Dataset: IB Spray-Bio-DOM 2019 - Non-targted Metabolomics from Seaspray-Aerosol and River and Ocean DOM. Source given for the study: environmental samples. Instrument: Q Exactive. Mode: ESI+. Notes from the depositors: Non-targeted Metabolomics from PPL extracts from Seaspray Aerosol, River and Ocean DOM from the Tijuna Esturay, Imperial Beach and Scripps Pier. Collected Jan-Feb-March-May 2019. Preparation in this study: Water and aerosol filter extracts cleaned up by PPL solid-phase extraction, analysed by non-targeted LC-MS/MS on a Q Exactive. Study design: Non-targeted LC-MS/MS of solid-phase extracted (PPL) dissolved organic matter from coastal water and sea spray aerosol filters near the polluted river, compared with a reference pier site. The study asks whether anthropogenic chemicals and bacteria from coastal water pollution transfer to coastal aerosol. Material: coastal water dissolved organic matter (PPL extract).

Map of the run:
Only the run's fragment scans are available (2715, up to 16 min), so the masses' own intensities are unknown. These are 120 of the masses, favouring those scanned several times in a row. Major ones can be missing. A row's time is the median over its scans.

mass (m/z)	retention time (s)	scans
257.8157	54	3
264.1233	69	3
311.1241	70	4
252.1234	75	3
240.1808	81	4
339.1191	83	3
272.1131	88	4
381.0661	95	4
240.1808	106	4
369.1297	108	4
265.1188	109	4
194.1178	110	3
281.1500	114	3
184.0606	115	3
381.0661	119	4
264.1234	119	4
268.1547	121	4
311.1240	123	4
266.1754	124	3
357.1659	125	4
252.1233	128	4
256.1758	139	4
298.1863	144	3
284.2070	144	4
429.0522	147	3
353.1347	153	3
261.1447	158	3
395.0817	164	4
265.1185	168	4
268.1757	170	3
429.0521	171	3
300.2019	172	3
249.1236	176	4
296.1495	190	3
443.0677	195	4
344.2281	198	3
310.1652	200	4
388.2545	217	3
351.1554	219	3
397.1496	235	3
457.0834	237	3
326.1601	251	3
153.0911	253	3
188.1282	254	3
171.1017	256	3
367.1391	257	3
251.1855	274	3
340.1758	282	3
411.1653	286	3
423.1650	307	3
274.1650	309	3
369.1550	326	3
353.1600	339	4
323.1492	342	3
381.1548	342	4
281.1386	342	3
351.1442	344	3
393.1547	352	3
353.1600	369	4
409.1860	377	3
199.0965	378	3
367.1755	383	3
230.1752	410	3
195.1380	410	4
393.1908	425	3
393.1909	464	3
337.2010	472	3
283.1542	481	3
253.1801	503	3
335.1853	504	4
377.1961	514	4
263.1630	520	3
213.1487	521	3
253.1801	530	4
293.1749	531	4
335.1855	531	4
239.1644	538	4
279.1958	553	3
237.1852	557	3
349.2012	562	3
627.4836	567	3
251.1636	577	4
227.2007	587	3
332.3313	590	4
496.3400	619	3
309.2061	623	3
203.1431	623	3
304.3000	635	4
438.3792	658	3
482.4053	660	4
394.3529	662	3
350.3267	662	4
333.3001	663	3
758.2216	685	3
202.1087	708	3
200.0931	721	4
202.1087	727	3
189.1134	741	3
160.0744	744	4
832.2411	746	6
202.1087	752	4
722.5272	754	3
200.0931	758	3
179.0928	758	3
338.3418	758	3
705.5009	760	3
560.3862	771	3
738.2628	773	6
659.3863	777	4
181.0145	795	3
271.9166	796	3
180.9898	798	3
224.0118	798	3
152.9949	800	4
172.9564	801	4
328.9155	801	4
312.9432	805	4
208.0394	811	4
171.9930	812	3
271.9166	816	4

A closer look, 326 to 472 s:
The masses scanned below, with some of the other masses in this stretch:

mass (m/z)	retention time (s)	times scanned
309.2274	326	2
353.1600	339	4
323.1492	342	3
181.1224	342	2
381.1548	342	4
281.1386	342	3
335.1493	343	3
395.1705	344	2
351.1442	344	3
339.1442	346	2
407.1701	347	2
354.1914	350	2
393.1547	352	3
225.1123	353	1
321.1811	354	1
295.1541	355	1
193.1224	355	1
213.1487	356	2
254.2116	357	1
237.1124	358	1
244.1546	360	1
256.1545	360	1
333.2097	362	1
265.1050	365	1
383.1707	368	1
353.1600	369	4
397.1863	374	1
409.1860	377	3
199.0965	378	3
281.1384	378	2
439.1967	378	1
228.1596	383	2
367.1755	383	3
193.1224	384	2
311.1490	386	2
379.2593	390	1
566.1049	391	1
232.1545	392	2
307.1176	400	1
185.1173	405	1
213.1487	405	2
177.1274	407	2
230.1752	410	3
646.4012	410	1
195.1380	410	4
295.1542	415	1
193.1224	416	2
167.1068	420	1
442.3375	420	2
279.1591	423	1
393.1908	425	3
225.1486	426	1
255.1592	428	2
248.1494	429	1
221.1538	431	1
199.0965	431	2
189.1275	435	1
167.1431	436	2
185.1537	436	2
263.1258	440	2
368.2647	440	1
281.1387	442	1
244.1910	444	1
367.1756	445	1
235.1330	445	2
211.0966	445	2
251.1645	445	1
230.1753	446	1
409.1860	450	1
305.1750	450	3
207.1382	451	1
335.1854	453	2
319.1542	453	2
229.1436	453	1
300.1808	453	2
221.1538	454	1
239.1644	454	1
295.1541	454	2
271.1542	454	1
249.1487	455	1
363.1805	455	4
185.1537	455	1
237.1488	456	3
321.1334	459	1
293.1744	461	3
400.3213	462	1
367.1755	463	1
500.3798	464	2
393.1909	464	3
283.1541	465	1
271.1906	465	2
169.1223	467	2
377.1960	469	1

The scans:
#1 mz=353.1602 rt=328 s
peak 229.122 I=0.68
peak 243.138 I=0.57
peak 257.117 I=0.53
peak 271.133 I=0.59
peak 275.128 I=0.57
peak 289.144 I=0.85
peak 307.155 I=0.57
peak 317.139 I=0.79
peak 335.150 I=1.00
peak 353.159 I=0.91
Likely formula C18H24O7 ([M+H]+, ion C18H25O7+). Estimated probability 0.94.
Annotated peaks:
229.122 = C15H17O2+
243.138 = C16H19O2+
257.117 = C16H17O3+
271.133 = C17H19O3+
275.128 = C16H19O4+
289.144 = C17H21O4+
307.155 = C17H23O5+
317.139 = C18H21O5+
335.150 = C18H23O6+
353.159 = C18H25O7+ (precursor)

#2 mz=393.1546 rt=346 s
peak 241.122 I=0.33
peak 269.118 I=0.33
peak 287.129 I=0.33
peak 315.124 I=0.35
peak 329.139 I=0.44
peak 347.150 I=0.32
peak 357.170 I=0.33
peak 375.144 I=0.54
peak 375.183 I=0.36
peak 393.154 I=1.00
The ion is C20H25O8+. Estimated probability 1.00.
Annotated peaks:
241.122 = C16H17O2+
269.118 = C17H17O3+
287.129 = C17H19O4+
315.124 = C18H19O5+
329.139 = C19H21O5+
347.150 = C19H23O6+
375.144 = C20H23O7+
393.154 = C20H25O8+ (precursor)

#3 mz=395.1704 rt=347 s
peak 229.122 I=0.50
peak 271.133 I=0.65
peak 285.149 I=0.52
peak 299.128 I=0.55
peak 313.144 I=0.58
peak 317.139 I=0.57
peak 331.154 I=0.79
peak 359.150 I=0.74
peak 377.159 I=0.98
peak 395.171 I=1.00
Likely formula C20H26O8 ([M+H]+, ion C20H27O8+). Estimated probability 0.98.
Annotated peaks:
229.122 = C15H17O2+
271.133 = C17H19O3+
285.149 = C18H21O3+
299.128 = C18H19O4+
313.144 = C19H21O4+
317.139 = C18H21O5+
331.154 = C19H23O5+
359.150 = C20H23O6+
377.159 = C20H25O7+
395.171 = C20H27O8+ (precursor)

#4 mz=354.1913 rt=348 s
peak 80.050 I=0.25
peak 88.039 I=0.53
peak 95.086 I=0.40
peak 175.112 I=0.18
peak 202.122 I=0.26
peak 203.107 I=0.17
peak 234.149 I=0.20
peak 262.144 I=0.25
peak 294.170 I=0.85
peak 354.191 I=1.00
Likely formula C18H27NO6 ([M+H]+, ion C18H28NO6+). Estimated probability 0.97.
Ranked candidates for C18H27NO6 [M+H]+:
0.14 COC(=O)CC1C(C(C)=CC=CC(C)C(=O)OC)CNC1C(=O)OC (in silico)
0.86 none of these
Annotated peaks:
80.050 = C5H6N+
88.039 = C3H6NO2+
95.086 = C7H11+
175.112 = C12H15O+
202.122 = C13H16NO+
203.107 = C13H15O2+
234.149 = C14H20NO2+
262.144 = C15H20NO3+
294.170 = C16H24NO4+
354.191 = C18H28NO6+ (precursor)

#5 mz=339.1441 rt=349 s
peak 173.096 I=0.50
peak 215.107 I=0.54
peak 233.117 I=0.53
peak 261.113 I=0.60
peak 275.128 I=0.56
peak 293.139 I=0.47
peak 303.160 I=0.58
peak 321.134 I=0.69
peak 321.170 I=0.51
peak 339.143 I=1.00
Likely formula C17H22O7 ([M+H]+, ion C17H23O7+). Estimated probability 0.94.
Annotated peaks:
173.096 = C12H13O+
215.107 = C14H15O2+
233.117 = C14H17O3+
261.113 = C15H17O4+
275.128 = C16H19O4+
293.139 = C16H21O5+
321.134 = C17H21O6+
339.143 = C17H23O7+ (precursor)

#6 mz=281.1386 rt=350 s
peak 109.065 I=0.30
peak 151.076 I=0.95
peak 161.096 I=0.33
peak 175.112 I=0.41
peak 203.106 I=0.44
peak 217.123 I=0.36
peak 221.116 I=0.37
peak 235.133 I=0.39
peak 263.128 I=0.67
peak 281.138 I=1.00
The ion is C15H21O5+. Estimated probability 1.00.
Annotated peaks:
109.065 = C7H9O+
151.076 = C9H11O2+
161.096 = C11H13O+
175.112 = C12H15O+
203.106 = C13H15O2+
217.123 = C14H17O2+
235.133 = C14H19O3+
263.128 = C15H19O4+
281.138 = C15H21O5+ (precursor)

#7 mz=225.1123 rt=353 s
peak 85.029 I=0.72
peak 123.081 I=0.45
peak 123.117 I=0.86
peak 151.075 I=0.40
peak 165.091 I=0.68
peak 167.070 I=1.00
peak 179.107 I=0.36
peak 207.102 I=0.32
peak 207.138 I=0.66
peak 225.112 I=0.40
Likely formula C12H16O4 ([M+H]+, ion C12H17O4+). Estimated probability 0.82.
Annotated peaks:
85.029 = C4H5O2+
123.117 = C9H15+
151.075 = C9H11O2+
165.091 = C10H13O2+
167.070 = C9H11O3+
179.107 = C11H15O2+
207.102 = C12H15O3+
225.112 = C12H17O4+ (precursor)

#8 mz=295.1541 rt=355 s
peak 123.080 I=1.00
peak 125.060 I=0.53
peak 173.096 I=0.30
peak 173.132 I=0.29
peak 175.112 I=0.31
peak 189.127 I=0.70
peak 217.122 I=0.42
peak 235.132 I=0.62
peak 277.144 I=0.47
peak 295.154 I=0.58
Likely formula C16H22O5 ([M+H]+, ion C16H23O5+). Estimated probability 0.85.
Annotated peaks:
125.060 = C7H9O2+
173.096 = C12H13O+
173.132 = C13H17+
175.112 = C12H15O+
189.127 = C13H17O+
217.122 = C14H17O2+
277.144 = C16H21O4+
295.154 = C16H23O5+ (precursor)

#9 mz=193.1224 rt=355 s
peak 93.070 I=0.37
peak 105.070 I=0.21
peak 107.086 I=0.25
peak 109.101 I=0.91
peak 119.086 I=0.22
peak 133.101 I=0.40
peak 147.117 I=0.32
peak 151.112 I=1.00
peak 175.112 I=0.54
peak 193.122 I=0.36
The ion is C12H17O2+. Estimated probability 1.00.
Annotated peaks:
93.070 = C7H9+
105.070 = C8H9+
107.086 = C8H11+
109.101 = C8H13+
119.086 = C9H11+
133.101 = C10H13+
147.117 = C11H15+
151.112 = C10H15O+
175.112 = C12H15O+
193.122 = C12H17O2+ (precursor)

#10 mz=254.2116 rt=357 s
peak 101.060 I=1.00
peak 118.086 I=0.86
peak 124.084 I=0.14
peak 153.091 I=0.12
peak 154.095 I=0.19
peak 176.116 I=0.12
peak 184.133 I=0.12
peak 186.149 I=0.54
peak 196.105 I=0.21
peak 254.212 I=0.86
The ion is C15H28NO2+. Estimated probability 0.99.
Annotated peaks:
101.060 = C5H9O2+
118.086 = C5H12NO2+
153.091 = C9H13O2+
184.133 = C10H18NO2+
186.149 = C10H20NO2+
254.212 = C15H28NO2+ (precursor)

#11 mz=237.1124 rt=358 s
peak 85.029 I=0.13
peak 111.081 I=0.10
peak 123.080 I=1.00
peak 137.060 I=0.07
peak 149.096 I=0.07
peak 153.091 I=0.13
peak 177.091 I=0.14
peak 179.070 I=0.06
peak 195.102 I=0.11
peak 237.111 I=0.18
The ion is C13H17O4+. Estimated probability 1.00.
Annotated peaks:
85.029 = C4H5O2+
111.081 = C7H11O+
137.060 = C8H9O2+
149.096 = C10H13O+
153.091 = C9H13O2+
177.091 = C11H13O2+
179.070 = C10H11O3+
195.102 = C11H15O3+
237.111 = C13H17O4+ (precursor)

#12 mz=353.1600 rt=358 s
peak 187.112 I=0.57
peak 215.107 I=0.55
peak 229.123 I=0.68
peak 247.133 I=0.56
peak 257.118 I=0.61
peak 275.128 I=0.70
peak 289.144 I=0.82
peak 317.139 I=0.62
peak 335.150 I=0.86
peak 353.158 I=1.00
Likely formula C18H24O7 ([M+H]+, ion C18H25O7+). Estimated probability 0.95.
Annotated peaks:
187.112 = C13H15O+
215.107 = C14H15O2+
229.123 = C15H17O2+
247.133 = C15H19O3+
257.118 = C16H17O3+
275.128 = C16H19O4+
289.144 = C17H21O4+
317.139 = C18H21O5+
335.150 = C18H23O6+
353.158 = C18H25O7+ (precursor)

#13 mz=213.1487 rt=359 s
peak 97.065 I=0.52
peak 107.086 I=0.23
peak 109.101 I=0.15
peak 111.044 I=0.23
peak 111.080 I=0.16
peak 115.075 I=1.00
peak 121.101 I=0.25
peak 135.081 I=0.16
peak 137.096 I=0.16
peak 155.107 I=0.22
The ion is C12H21O3+. Estimated probability 1.00.
Annotated peaks:
97.065 = C6H9O+
107.086 = C8H11+
109.101 = C8H13+
111.044 = C6H7O2+
111.080 = C7H11O+
115.075 = C6H11O2+
135.081 = C9H11O+
137.096 = C9H13O+
155.107 = C9H15O2+

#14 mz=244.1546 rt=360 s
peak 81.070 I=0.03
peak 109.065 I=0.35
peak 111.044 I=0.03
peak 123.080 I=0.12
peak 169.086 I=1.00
The ion is C12H22NO4+. Estimated probability 1.00.
Annotated peaks:
109.065 = C7H9O+
169.086 = C9H13O3+

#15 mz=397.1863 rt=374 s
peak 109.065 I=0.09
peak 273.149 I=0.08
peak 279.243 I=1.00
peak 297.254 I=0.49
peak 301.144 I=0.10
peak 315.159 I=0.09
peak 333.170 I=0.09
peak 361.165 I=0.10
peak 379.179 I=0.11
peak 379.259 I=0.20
Likely formula C20H28O8 ([M+H]+, ion C20H29O8+). Some main peaks are unassigned, so the spectrum may be mixed.

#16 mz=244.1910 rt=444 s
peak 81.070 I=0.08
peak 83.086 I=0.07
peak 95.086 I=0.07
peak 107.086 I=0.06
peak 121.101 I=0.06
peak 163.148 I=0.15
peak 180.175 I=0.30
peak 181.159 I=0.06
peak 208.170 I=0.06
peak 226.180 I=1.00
Likely formula C13H25NO3 ([M+H]+, ion C13H26NO3+). Estimated probability 0.99.
Ranked candidates for C13H25NO3 [M+H]+:
0.21 13-amino-13-oxotridecanoic acid, NC(=O)CCCCCCCCCCCC(=O)O (in silico)
0.79 none of these
Annotated peaks:
81.070 = C6H9+
83.086 = C6H11+
95.086 = C7H11+
107.086 = C8H11+
163.148 = C12H19+
180.175 = C12H22N+
181.159 = C12H21O+
208.170 = C13H22NO+
226.180 = C13H24NO2+

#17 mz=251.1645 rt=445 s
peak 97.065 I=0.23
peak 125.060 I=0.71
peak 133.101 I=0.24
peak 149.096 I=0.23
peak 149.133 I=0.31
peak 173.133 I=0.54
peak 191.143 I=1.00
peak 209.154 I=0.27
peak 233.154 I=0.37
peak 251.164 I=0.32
Likely formula C15H22O3 ([M+H]+, ion C15H23O3+). Estimated probability 0.83.
Annotated peaks:
97.065 = C6H9O+
125.060 = C7H9O2+
133.101 = C10H13+
149.096 = C10H13O+
149.133 = C11H17+
173.133 = C13H17+
191.143 = C13H19O+
209.154 = C13H21O2+
233.154 = C15H21O2+
251.164 = C15H23O3+ (precursor)

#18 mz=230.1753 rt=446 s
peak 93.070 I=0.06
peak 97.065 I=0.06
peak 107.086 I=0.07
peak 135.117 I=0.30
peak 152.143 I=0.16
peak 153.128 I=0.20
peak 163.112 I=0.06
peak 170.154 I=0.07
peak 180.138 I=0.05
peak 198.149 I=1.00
Likely formula C12H23NO3 ([M+H]+, ion C12H24NO3+). Estimated probability 1.00.
Annotated peaks:
93.070 = C7H9+
97.065 = C6H9O+
107.086 = C8H11+
135.117 = C10H15+
152.143 = C10H18N+
153.128 = C10H17O+
163.112 = C11H15O+
170.154 = C10H20NO+
180.138 = C11H18NO+
198.149 = C11H20NO2+

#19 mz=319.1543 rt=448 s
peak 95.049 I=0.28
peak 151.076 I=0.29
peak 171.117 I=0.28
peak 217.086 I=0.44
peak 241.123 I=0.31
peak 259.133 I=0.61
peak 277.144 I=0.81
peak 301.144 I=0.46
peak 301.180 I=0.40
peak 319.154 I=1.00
The ion is C18H23O5+. Estimated probability 0.99.
Annotated peaks:
95.049 = C6H7O+
151.076 = C9H11O2+
171.117 = C13H15+
217.086 = C13H13O3+
241.123 = C16H17O2+
259.133 = C16H19O3+
277.144 = C16H21O4+
301.144 = C18H21O4+
319.154 = C18H23O5+ (precursor)

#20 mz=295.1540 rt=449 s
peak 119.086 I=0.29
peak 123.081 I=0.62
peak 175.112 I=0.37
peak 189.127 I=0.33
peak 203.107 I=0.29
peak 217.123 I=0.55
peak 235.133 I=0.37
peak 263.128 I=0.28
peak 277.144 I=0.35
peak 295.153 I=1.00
Likely formula C16H22O5 ([M+H]+, ion C16H23O5+). Estimated probability 0.87.
Annotated peaks:
119.086 = C9H11+
175.112 = C12H15O+
189.127 = C13H17O+
203.107 = C13H15O2+
217.123 = C14H17O2+
235.133 = C14H19O3+
263.128 = C15H19O4+
277.144 = C16H21O4+
295.153 = C16H23O5+ (precursor)

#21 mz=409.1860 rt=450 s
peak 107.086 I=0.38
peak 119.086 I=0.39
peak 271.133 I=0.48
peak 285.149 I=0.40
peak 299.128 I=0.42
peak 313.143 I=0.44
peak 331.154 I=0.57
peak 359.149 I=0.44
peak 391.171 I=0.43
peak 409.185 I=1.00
Likely formula C21H28O8 ([M+H]+, ion C21H29O8+). Estimated probability 0.96.
Annotated peaks:
107.086 = C8H11+
119.086 = C9H11+
271.133 = C17H19O3+
285.149 = C18H21O3+
299.128 = C18H19O4+
313.143 = C19H21O4+
331.154 = C19H23O5+
359.149 = C20H23O6+
409.185 = C21H29O8+ (precursor)

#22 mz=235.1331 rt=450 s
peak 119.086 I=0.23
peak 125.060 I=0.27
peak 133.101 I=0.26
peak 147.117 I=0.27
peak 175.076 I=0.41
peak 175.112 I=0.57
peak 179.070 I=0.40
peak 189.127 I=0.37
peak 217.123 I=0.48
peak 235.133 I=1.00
The ion is C14H19O3+. Estimated probability 1.00.
Annotated peaks:
119.086 = C9H11+
125.060 = C7H9O2+
133.101 = C10H13+
147.117 = C11H15+
175.076 = C11H11O2+
175.112 = C12H15O+
179.070 = C10H11O3+
189.127 = C13H17O+
217.123 = C14H17O2+
235.133 = C14H19O3+ (precursor)

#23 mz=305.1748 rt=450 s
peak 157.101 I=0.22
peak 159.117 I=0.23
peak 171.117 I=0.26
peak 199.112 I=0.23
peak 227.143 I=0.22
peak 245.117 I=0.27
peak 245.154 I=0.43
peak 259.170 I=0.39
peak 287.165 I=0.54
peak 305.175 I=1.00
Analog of parthenolide (C=C1C(=O)OC2C1CCC(C)=CCCC1(C)OC21); mass difference +56.0262, +C3H4O. Ion C18H25O4+, neutral C18H24O4. Treat the relationship as a lead only.
Annotated peaks:
157.101 = C12H13+
159.117 = C12H15+
171.117 = C13H15+
199.112 = C14H15O+
227.143 = C16H19O+
245.117 = C15H17O3+
245.154 = C16H21O2+
259.170 = C17H23O2+
287.165 = C18H23O3+
305.175 = C18H25O4+ (precursor)

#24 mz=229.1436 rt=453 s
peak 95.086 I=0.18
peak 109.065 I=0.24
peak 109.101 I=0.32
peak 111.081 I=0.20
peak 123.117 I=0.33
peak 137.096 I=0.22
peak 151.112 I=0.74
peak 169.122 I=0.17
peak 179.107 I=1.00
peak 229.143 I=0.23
The ion is C12H21O4+. Estimated probability 1.00.
Annotated peaks:
95.086 = C7H11+
109.065 = C7H9O+
109.101 = C8H13+
111.081 = C7H11O+
123.117 = C9H15+
137.096 = C9H13O+
151.112 = C10H15O+
169.122 = C10H17O2+
179.107 = C11H15O2+
229.143 = C12H21O4+ (precursor)

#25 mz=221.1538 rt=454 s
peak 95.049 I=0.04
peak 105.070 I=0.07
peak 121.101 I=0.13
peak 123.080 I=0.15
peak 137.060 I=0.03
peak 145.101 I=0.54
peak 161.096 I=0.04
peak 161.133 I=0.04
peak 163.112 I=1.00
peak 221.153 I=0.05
The ion is C14H21O2+. Estimated probability 1.00.
Annotated peaks:
105.070 = C8H9+
145.101 = C11H13+
161.096 = C11H13O+
163.112 = C11H15O+
221.153 = C14H21O2+ (precursor)

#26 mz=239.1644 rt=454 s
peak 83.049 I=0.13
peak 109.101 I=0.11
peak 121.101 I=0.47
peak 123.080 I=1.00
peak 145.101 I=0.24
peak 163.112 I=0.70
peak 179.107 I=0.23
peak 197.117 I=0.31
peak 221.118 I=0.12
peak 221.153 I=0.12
The ion is C14H23O3+. Estimated probability 1.00.
Annotated peaks:
83.049 = C5H7O+
109.101 = C8H13+
145.101 = C11H13+
163.112 = C11H15O+
179.107 = C11H15O2+
197.117 = C11H17O3+
221.153 = C14H21O2+

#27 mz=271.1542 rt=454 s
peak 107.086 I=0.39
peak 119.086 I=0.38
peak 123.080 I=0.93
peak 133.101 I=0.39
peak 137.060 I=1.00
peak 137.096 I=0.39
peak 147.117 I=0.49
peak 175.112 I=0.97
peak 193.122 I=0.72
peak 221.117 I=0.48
The ion is C14H23O5+. Estimated probability 1.00.
Annotated peaks:
107.086 = C8H11+
119.086 = C9H11+
133.101 = C10H13+
137.060 = C8H9O2+
137.096 = C9H13O+
147.117 = C11H15+
175.112 = C12H15O+
193.122 = C12H17O2+
221.117 = C13H17O3+

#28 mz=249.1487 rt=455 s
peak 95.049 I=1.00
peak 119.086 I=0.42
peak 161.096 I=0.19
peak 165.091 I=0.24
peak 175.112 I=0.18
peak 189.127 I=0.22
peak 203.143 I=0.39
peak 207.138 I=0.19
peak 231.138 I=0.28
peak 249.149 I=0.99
Likely formula C15H20O3 ([M+H]+, ion C15H21O3+). Estimated probability 0.79.
Annotated peaks:
95.049 = C6H7O+
119.086 = C9H11+
161.096 = C11H13O+
165.091 = C10H13O2+
175.112 = C12H15O+
189.127 = C13H17O+
203.143 = C14H19O+
207.138 = C13H19O2+
231.138 = C15H19O2+
249.149 = C15H21O3+ (precursor)

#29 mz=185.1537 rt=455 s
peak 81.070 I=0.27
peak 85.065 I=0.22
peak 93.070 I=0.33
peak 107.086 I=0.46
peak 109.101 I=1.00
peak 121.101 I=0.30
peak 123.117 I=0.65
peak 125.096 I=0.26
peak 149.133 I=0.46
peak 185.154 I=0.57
Likely formula C11H20O2 ([M+H]+, ion C11H21O2+). Estimated probability 0.95.
Annotated peaks:
81.070 = C6H9+
85.065 = C5H9O+
93.070 = C7H9+
107.086 = C8H11+
109.101 = C8H13+
123.117 = C9H15+
125.096 = C8H13O+
149.133 = C11H17+
185.154 = C11H21O2+ (precursor)

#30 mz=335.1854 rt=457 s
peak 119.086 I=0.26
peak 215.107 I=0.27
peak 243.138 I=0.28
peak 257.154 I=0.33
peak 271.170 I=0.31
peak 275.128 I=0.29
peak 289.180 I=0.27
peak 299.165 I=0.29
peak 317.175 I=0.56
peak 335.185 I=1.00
The ion is C19H27O5+. Estimated probability 1.00.
Annotated peaks:
119.086 = C9H11+
215.107 = C14H15O2+
243.138 = C16H19O2+
257.154 = C17H21O2+
271.170 = C18H23O2+
275.128 = C16H19O4+
289.180 = C18H25O3+
299.165 = C19H23O3+
317.175 = C19H25O4+
335.185 = C19H27O5+ (precursor)

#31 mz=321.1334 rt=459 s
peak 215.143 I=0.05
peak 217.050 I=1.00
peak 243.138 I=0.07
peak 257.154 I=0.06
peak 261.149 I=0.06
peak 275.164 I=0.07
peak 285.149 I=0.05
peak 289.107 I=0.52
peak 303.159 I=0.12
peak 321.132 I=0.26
Likely formula C17H20O6 ([M+H]+, ion C17H21O6+). Estimated probability 0.96.
Annotated peaks:
215.143 = C15H19O+
217.050 = C12H9O4+
243.138 = C16H19O2+
289.107 = C16H17O5+
321.132 = C17H21O6+ (precursor)

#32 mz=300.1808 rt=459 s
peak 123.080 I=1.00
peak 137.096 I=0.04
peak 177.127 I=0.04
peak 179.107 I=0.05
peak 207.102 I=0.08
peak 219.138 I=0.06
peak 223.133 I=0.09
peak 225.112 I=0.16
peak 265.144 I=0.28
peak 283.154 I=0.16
Likely formula C15H22O5 ([M+NH4]+, ion C15H26NO5+). Estimated probability 0.99.
Ranked candidates for C15H22O5 [M+NH4]+:
0.06 artemisinin, CC1CCC2C(C)C(=O)OC3OC4(C)CCC1C32OO4
0.04 CC1CCC2C(C)C(=O)OC3OC4CC1C32OC4(C)O
0.90 none of these
Annotated peaks:
137.096 = C9H13O+
177.127 = C12H17O+
179.107 = C11H15O2+
207.102 = C12H15O3+
219.138 = C14H19O2+
223.133 = C13H19O3+
225.112 = C12H17O4+
265.144 = C15H21O4+
283.154 = C15H23O5+

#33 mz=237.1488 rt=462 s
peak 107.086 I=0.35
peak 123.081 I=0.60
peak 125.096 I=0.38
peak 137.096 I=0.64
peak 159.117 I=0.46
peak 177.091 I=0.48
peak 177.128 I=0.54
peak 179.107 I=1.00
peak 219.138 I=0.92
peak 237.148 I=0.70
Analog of Eremofortin B (C=C(C)C1CC2(C)C(=CC1=O)C1OC1C(O)C2C); mass difference -12.0000, -C. So [M+H]+ of C14H20O3. Treat the relationship as a lead only.
Annotated peaks:
107.086 = C8H11+
125.096 = C8H13O+
137.096 = C9H13O+
159.117 = C12H15+
177.091 = C11H13O2+
177.128 = C12H17O+
179.107 = C11H15O2+
219.138 = C14H19O2+
237.148 = C14H21O3+ (precursor)

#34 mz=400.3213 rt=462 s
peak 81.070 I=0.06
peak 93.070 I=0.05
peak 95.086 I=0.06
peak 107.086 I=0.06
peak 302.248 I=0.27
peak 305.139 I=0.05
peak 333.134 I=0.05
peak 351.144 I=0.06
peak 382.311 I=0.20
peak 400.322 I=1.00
The ion is C26H42NO2+. Estimated probability 1.00.
Annotated peaks:
81.070 = C6H9+
93.070 = C7H9+
95.086 = C7H11+
107.086 = C8H11+
302.248 = C20H32NO+
382.311 = C26H40NO+
400.322 = C26H42NO2+ (precursor)

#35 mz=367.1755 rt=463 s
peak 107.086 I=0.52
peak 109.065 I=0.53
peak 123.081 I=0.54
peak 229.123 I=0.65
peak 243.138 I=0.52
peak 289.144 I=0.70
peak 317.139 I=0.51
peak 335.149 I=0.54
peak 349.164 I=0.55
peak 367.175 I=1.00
The ion is C19H27O7+. Estimated probability 1.00.
Annotated peaks:
107.086 = C8H11+
109.065 = C7H9O+
229.123 = C15H17O2+
243.138 = C16H19O2+
289.144 = C17H21O4+
317.139 = C18H21O5+
335.149 = C18H23O6+
349.164 = C19H25O6+
367.175 = C19H27O7+ (precursor)

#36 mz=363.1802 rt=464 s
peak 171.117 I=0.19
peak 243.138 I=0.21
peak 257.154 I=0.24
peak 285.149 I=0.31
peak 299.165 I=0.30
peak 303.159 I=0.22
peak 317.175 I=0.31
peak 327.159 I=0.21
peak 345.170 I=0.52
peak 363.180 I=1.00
Likely formula C20H26O6 ([M+H]+, ion C20H27O6+). Estimated probability 0.73.
Annotated peaks:
171.117 = C13H15+
243.138 = C16H19O2+
257.154 = C17H21O2+
285.149 = C18H21O3+
299.165 = C19H23O3+
303.159 = C18H23O4+
317.175 = C19H25O4+
327.159 = C20H23O4+
345.170 = C20H25O5+
363.180 = C20H27O6+ (precursor)

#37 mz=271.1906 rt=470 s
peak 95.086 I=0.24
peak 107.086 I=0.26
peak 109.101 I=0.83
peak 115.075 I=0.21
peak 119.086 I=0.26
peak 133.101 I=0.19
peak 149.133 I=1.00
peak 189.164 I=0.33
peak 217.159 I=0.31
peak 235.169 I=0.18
Likely formula C15H26O4 ([M+H]+, ion C15H27O4+). Estimated probability 0.91.
Annotated peaks:
95.086 = C7H11+
107.086 = C8H11+
109.101 = C8H13+
115.075 = C6H11O2+
119.086 = C9H11+
133.101 = C10H13+
149.133 = C11H17+
189.164 = C14H21+
217.159 = C15H21O+
235.169 = C15H23O2+

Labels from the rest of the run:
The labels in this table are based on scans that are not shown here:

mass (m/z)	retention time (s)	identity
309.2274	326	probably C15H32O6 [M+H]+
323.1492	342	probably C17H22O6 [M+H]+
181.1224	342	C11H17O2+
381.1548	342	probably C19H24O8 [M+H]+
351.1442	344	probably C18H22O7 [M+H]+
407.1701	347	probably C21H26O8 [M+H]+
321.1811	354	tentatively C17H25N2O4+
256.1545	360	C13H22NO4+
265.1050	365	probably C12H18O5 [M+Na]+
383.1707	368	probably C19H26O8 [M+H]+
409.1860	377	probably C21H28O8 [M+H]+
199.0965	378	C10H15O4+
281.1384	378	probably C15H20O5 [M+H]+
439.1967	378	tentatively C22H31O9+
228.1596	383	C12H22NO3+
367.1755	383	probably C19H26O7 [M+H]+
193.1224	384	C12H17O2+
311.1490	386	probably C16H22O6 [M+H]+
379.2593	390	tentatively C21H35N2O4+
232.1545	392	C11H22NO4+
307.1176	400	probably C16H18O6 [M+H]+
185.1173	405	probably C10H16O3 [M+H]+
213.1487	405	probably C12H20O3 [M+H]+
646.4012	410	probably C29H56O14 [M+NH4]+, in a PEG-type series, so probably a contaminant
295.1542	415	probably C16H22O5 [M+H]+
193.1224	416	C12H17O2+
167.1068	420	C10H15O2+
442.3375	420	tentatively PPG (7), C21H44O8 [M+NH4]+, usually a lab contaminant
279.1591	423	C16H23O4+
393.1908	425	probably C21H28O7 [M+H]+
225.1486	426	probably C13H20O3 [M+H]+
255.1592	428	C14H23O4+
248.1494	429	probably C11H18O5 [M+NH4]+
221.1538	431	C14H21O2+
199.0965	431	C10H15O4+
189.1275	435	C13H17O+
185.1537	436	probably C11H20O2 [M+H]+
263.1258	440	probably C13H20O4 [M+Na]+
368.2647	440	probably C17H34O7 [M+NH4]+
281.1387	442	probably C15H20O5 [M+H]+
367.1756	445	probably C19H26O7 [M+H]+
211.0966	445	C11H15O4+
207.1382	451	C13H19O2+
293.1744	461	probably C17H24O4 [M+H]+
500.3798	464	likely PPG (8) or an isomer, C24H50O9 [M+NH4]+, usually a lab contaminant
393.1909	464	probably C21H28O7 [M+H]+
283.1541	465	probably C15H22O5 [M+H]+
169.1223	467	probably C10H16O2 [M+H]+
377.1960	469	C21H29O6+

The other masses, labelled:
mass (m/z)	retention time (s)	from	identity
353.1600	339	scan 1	probably C18H24O7 [M+H]+
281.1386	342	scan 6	C15H21O5+
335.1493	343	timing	probably [M+H-H2O]+ of the molecule that gives 353.1600 (C18H24O7)
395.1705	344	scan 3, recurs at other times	probably C20H26O8 [M+H]+ (perhaps background, or a peak's tail)
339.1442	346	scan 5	probably C17H22O7 [M+H]+
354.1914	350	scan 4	probably C18H27NO6 [M+H]+
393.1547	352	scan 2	C20H25O8+
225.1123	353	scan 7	probably C12H16O4 [M+H]+
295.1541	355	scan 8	probably C16H22O5 [M+H]+
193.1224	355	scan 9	C12H17O2+
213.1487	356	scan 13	C12H21O3+
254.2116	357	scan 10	C15H28NO2+
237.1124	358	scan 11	C13H17O4+
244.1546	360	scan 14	C12H22NO4+
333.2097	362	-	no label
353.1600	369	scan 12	probably C18H24O7 [M+H]+
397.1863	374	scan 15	probably C20H28O8 [M+H]+ (the spectrum may be mixed)
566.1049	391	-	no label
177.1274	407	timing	probably [M+H-2H2O]+ of the molecule that gives 213.1487 (C12H20O3)
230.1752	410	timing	probably [M+NH4]+ of the molecule that gives 213.1487 (C12H20O3)
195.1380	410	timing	probably [M+H-H2O]+ of the molecule that gives 213.1487 (C12H20O3)
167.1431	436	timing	probably [M+H-H2O]+ of the molecule that gives 185.1537 (C11H20O2)
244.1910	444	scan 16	probably C13H25NO3 [M+H]+
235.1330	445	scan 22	C14H19O3+
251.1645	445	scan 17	probably C15H22O3 [M+H]+
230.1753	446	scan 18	probably C12H23NO3 [M+H]+
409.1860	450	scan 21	probably C21H28O8 [M+H]+
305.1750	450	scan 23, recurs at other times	C18H25O4+ (perhaps background, or a peak's tail)
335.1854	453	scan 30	C19H27O5+
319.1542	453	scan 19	C18H23O5+
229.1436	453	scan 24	C12H21O4+
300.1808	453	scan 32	probably C15H22O5 [M+NH4]+
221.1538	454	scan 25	C14H21O2+
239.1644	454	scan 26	C14H23O3+
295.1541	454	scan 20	probably C16H22O5 [M+H]+
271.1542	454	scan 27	C14H23O5+
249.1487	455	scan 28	probably C15H20O3 [M+H]+
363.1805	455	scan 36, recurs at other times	probably C20H26O6 [M+H]+ (perhaps background, or a peak's tail)
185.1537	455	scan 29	probably C11H20O2 [M+H]+
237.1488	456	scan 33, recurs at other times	probably C14H20O3 [M+H]+ (perhaps background, or a peak's tail)
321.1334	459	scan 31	probably C17H20O6 [M+H]+
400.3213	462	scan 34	C26H42NO2+
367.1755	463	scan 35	C19H27O7+
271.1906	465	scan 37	probably C15H26O4 [M+H]+

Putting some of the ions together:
- At 339 s, 2 masses probably come from one molecule, C18H24O7: 353.1600 [M+H]+ and 335.1493 [M+H-H2O]+.
- At 405 s, 4 masses probably come from one molecule, C12H20O3: 213.1487 [M+H]+, 230.1752 [M+NH4]+, 195.1380 [M+H-H2O]+ and 177.1274 [M+H-2H2O]+.
- At 436 s, 2 masses probably come from one molecule, C11H20O2: 185.1537 [M+H]+ and 167.1431 [M+H-H2O]+.